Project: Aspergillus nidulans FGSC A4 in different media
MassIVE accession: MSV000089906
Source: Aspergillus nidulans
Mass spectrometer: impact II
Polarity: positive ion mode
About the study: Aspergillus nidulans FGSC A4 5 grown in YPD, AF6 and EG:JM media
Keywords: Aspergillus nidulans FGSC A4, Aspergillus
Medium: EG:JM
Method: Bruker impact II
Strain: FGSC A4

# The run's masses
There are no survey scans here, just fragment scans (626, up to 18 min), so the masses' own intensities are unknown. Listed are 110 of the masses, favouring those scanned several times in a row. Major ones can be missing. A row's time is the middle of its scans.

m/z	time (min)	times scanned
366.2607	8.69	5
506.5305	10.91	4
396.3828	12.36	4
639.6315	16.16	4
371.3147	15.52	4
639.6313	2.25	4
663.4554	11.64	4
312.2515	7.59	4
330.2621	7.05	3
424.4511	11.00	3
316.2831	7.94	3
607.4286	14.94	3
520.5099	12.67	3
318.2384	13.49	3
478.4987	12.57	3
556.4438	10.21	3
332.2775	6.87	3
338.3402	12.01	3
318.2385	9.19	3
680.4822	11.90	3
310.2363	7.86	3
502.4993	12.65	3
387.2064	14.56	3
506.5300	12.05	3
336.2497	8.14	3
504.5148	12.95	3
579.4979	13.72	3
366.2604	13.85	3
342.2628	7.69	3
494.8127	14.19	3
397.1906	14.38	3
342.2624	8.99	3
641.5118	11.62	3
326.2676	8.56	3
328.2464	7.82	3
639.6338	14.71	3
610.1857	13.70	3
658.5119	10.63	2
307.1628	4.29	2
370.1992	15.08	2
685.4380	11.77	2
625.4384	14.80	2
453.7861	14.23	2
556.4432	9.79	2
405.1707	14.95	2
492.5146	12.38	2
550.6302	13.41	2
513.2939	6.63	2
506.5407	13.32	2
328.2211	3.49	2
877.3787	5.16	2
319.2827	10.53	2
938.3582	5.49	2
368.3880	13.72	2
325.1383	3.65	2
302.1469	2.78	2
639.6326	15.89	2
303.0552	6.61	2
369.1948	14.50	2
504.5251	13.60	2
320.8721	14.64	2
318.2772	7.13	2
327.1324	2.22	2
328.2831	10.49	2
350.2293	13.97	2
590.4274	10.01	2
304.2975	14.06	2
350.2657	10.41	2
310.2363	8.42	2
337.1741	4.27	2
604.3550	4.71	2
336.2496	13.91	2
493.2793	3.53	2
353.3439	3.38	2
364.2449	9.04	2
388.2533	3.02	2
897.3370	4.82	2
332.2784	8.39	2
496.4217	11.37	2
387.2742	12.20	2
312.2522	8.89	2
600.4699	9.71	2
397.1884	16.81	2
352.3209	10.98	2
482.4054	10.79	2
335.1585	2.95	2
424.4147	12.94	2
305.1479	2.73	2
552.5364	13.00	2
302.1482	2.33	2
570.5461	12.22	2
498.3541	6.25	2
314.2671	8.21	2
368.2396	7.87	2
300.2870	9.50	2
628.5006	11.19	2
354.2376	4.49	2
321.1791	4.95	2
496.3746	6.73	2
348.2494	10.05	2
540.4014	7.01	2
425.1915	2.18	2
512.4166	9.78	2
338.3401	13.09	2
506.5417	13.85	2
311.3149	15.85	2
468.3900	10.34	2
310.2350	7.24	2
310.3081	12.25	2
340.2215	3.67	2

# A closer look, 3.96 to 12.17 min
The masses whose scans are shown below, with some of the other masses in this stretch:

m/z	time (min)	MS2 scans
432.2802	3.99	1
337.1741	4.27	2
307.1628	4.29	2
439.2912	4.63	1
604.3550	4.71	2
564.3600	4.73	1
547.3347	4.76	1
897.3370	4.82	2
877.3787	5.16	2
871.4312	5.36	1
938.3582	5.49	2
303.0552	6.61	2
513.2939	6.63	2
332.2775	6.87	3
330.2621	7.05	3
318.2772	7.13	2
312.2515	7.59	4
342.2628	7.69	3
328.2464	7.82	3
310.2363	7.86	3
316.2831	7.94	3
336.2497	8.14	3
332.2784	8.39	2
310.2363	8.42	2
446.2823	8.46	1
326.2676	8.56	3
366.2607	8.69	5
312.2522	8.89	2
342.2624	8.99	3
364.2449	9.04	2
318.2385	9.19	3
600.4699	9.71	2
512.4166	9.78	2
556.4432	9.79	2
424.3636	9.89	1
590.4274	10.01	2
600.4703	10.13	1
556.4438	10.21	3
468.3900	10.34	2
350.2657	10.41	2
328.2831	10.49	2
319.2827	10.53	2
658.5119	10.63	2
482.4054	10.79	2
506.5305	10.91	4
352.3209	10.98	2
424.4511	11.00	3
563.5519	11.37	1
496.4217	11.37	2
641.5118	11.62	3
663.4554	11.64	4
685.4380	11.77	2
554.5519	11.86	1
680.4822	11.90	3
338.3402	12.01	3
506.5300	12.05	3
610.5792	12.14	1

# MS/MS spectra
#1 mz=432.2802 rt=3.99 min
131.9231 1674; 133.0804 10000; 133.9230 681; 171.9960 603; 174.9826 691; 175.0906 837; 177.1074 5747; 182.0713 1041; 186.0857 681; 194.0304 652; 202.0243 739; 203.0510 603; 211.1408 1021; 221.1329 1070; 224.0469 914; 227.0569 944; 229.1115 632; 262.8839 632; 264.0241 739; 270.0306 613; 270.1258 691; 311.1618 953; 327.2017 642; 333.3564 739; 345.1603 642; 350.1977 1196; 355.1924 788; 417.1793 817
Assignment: Tentative composition C18H42NO10+. This scan alone may not settle the call. Much of the strong signal is not assigned to this ion.

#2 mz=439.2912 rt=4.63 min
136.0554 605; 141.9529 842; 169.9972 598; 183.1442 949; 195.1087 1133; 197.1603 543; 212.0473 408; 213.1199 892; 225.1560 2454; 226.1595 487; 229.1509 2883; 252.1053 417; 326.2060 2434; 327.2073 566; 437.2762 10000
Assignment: Tentative composition C22H39N4O5+. This scan alone may not settle the call.

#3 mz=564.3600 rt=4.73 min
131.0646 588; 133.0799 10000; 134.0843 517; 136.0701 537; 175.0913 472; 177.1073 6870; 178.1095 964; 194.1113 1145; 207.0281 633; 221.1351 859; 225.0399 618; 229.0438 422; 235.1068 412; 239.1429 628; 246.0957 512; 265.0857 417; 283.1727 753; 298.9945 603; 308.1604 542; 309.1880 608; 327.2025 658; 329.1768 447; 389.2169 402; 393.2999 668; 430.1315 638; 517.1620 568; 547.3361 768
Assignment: Tentative composition C24H54NO13+. This scan alone may not settle the call. Much of the strong signal is not assigned to this ion.

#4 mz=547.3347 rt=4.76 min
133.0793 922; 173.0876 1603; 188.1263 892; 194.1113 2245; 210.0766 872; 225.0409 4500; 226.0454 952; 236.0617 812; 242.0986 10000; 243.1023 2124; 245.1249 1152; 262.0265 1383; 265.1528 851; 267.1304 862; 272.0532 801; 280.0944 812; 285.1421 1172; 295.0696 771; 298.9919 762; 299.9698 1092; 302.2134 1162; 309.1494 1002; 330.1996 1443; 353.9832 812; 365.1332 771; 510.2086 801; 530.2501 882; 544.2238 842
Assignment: Tentative composition C24H51O13+. Another ion of the same compound would help confirm this.

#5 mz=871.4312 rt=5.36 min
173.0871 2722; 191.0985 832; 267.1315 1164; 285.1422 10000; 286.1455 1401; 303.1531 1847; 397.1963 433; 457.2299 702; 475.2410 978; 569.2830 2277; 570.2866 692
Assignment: Likely formula C39H62N6O16 ([M+H]+, ion C39H63N6O16+). Confidence 0.77.
Ranked candidates for C39H62N6O16 [M+H]+:
- CC(=O)NC(CCCN(O)C(=O)C=C(C)CCOC(=O)C(CCCN(O)C(=O)C=C(C)CCOC(=O)C(CCCN(O)C(=O)C=C(C)CCO)NC(C)=O)NC(C)=O)C(=O)O (in silico) 0.18
- not listed 0.82
Assigned peaks:
- 303.1531 C11H21N5O5+•
- 457.2299 C20H33N4O8+

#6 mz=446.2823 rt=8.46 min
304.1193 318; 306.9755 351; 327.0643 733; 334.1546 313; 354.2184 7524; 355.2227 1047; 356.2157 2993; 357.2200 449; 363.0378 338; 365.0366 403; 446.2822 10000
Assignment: Tentative composition C27H41ClNO2+.

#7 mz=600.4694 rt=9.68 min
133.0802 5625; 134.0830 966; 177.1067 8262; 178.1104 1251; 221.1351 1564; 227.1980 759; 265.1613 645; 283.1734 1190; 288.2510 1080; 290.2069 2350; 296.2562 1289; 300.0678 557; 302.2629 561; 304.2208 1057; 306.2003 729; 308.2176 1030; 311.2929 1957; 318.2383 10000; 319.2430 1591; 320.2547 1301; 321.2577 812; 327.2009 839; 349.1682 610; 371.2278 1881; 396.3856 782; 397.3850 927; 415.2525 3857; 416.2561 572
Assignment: Tentative composition C30H66NO10+.

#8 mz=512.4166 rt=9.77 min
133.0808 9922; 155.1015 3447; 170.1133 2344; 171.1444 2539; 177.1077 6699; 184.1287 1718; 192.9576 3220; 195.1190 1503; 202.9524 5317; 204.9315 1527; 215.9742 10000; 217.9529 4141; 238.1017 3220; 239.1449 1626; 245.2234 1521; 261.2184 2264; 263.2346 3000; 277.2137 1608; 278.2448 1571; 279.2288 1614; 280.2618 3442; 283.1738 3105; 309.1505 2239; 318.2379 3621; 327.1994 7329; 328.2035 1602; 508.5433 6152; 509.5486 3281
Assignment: Likely formula C26H54O8 ([M+NH4]+, ion C26H58NO8+). Much of the strong signal is not assigned to this ion.

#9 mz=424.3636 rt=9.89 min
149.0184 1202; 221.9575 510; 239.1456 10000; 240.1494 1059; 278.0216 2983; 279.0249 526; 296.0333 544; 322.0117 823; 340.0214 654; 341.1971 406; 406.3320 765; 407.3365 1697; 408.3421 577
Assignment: Tentative composition C22H50NO6+. Much of the strong signal is not assigned to this ion.

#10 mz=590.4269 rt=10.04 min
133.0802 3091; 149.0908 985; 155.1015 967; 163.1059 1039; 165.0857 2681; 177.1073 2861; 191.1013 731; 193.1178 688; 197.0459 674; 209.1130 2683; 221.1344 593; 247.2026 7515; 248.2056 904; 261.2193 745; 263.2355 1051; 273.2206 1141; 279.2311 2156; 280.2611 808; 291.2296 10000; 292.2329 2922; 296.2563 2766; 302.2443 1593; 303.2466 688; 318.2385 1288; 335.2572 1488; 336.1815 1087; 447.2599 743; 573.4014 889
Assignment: Tentative composition C31H60NO9+.

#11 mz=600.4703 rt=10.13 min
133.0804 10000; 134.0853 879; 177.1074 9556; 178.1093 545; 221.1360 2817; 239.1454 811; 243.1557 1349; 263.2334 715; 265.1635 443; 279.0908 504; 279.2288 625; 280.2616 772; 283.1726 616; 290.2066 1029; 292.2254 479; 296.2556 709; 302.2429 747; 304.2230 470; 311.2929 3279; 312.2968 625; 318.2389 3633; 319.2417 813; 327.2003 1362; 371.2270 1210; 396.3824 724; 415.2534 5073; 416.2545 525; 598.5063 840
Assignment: Composition C30H66NO10+; not identified further. This scan alone may not settle the call. Much of the strong signal is not assigned to this ion.

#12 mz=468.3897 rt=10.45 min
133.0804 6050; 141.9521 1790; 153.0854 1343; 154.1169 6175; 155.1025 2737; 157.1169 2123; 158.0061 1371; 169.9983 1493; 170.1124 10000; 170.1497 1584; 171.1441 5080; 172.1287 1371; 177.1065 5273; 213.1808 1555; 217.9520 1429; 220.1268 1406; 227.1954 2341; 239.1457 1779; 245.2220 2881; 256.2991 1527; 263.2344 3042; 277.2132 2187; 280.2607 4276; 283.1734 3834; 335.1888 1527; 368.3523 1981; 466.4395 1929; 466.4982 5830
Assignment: Tentative composition C24H54NO7+. This scan alone may not settle the call.

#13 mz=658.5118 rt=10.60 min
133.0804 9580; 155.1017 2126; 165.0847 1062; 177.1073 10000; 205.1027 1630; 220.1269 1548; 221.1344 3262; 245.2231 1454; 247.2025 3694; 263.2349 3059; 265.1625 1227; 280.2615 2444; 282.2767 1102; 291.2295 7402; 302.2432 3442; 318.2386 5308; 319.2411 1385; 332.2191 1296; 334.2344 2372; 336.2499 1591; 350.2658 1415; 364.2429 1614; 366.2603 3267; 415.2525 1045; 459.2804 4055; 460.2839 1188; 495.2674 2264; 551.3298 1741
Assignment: Tentative composition C33H72NO11+. The call may need more than this one scan.

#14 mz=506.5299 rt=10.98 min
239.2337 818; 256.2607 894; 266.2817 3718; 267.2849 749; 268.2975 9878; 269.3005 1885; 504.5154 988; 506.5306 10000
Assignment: Tentative composition C34H68NO+.

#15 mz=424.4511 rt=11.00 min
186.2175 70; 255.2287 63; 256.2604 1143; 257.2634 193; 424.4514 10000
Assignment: Composition C28H58NO+; not identified further.

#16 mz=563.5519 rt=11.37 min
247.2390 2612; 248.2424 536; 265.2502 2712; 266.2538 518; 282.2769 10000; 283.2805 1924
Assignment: Composition C36H71N2O2+; not identified further.

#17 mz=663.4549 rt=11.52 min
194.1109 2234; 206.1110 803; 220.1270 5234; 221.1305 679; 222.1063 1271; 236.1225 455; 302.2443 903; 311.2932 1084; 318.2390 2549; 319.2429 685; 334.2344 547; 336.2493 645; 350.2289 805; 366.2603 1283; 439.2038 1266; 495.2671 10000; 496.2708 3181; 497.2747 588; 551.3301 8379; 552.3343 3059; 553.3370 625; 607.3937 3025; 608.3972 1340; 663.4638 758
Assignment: Tentatively Tris(2,4-di-tert-butylphenyl)phosphate, CC(C)(C)c1ccc(OP(=O)(Oc2ccc(C(C)(C)C)cc2C(C)(C)C)Oc2ccc(C(C)(C)C)cc2C(C)(C)C)c(C(C)(C)C)c1 or a related isomer (C42H63O4P, [M+H]+).

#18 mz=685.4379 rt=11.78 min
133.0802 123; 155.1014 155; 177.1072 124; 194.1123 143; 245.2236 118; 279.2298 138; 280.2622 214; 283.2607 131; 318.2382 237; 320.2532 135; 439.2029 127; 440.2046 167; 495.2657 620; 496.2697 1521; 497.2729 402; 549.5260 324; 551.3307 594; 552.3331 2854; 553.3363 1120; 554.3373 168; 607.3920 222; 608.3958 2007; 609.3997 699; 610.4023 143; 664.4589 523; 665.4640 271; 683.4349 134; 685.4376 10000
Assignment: Likely Tris(2,4-di-tert-butylphenyl)phosphate, CC(C)(C)c1ccc(OP(=O)(Oc2ccc(C(C)(C)C)cc2C(C)(C)C)Oc2ccc(C(C)(C)C)cc2C(C)(C)C)c(C(C)(C)C)c1 (C42H63O4P, [M+Na]+). Confidence 0.75. Likely class: Organic phosphoric acids and derivatives. Another ion of the same compound would help confirm this.
Assigned peaks:
- 439.2029 C26H32O4P+
- 495.2657 C30H40O4P+
- 552.3331 C32H50NaO4P+•
- 607.3920 C38H56O4P+ (loss of C4H7Na)
- 608.3958 C36H58NaO4P+•

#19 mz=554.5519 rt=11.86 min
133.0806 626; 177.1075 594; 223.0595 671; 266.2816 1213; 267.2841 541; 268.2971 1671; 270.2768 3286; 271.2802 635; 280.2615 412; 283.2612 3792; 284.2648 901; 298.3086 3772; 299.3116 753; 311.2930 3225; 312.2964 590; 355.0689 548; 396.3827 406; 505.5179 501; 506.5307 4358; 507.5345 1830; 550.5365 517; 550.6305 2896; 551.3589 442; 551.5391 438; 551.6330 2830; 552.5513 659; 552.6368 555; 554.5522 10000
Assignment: Tentative composition C35H72NO3+.

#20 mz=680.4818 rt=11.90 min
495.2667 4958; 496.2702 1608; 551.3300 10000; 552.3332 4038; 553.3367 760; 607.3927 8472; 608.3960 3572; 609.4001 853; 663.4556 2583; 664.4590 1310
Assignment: Likely Tris(2,4-di-tert-butylphenyl)phosphate, CC(C)(C)c1ccc(OP(=O)(Oc2ccc(C(C)(C)C)cc2C(C)(C)C)Oc2ccc(C(C)(C)C)cc2C(C)(C)C)c(C(C)(C)C)c1 (C42H63O4P, [M+NH4]+). Confidence 0.80. Likely class: Organic phosphoric acids and derivatives.
Ranked candidates for C42H63O4P [M+NH4]+:
- Tris(2,4-di-tert-butylphenyl)phosphate, CC(C)(C)c1ccc(OP(=O)(Oc2ccc(C(C)(C)C)cc2C(C)(C)C)Oc2ccc(C(C)(C)C)cc2C(C)(C)C)c(C(C)(C)C)c1 0.80
- not listed 0.20
Assigned peaks:
- 495.2667 C30H40O4P+
- 551.3300 C34H48O4P+
- 607.3927 C38H56O4P+ (loss of C4H11N)
- 663.4556 C42H64O4P+ (loss of NH3)

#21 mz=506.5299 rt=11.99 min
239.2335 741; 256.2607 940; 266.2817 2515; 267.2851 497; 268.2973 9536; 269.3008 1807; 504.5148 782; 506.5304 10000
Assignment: Tentative composition C34H68NO+.

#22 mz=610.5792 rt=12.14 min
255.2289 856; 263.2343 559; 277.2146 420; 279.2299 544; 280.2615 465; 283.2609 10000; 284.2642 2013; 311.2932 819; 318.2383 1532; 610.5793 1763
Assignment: Tentative composition C38H76NO4+.

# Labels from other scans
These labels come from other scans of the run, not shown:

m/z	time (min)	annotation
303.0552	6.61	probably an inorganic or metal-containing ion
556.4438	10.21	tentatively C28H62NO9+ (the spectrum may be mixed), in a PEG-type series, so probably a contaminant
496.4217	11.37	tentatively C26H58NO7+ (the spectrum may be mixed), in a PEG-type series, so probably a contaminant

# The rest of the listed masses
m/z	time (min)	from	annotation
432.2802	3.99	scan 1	tentatively C18H42NO10+ (the spectrum may be mixed)
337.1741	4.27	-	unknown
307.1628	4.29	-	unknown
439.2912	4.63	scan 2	tentatively C22H39N4O5+
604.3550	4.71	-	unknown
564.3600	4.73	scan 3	tentatively C24H54NO13+ (the spectrum may be mixed)
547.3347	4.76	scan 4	tentatively C24H51O13+
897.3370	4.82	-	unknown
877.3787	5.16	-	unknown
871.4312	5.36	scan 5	probably C39H62N6O16 [M+H]+
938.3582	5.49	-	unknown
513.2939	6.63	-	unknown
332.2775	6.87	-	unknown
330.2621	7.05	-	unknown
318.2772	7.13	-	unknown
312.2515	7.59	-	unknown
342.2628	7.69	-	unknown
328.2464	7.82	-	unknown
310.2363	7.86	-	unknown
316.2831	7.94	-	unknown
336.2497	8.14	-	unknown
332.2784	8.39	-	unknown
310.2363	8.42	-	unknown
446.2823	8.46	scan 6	tentatively C27H41ClNO2+
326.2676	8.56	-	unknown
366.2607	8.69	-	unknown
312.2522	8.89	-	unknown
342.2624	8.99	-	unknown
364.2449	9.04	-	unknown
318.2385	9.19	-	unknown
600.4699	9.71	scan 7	tentatively C30H66NO10+, in a PEG-type series, so probably a contaminant
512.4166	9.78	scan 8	probably C26H54O8 [M+NH4]+ (the spectrum may be mixed), in a PEG-type series, so probably a contaminant
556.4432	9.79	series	likely a PEG-type polymer or detergent, in a series with steps of C2H4O
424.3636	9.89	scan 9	tentatively C22H50NO6+ (the spectrum may be mixed), in a PEG-type series, so probably a contaminant
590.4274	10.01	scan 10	tentatively C31H60NO9+
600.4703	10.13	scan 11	probably C30H66NO10+ (the spectrum may be mixed), in a PEG-type series, so probably a contaminant
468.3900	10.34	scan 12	tentatively C24H54NO7+, in a PEG-type series, so probably a contaminant
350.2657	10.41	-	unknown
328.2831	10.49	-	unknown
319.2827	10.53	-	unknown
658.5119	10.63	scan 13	tentatively C33H72NO11+
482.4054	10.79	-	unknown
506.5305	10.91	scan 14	tentatively C34H68NO+
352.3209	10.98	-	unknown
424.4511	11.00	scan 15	probably C28H58NO+
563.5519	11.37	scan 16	probably C36H71N2O2+
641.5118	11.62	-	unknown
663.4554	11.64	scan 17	tentatively Tris(2,4-di-tert-butylphenyl)phosphate or an isomer, C42H63O4P [M+H]+, usually a lab contaminant
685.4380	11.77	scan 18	likely Tris(2,4-di-tert-butylphenyl)phosphate, C42H63O4P [M+Na]+, usually a lab contaminant
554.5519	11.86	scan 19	tentatively C35H72NO3+
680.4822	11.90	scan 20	likely Tris(2,4-di-tert-butylphenyl)phosphate, C42H63O4P [M+NH4]+, usually a lab contaminant
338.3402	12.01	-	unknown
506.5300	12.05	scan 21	tentatively C34H68NO+
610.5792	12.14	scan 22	tentatively C38H76NO4+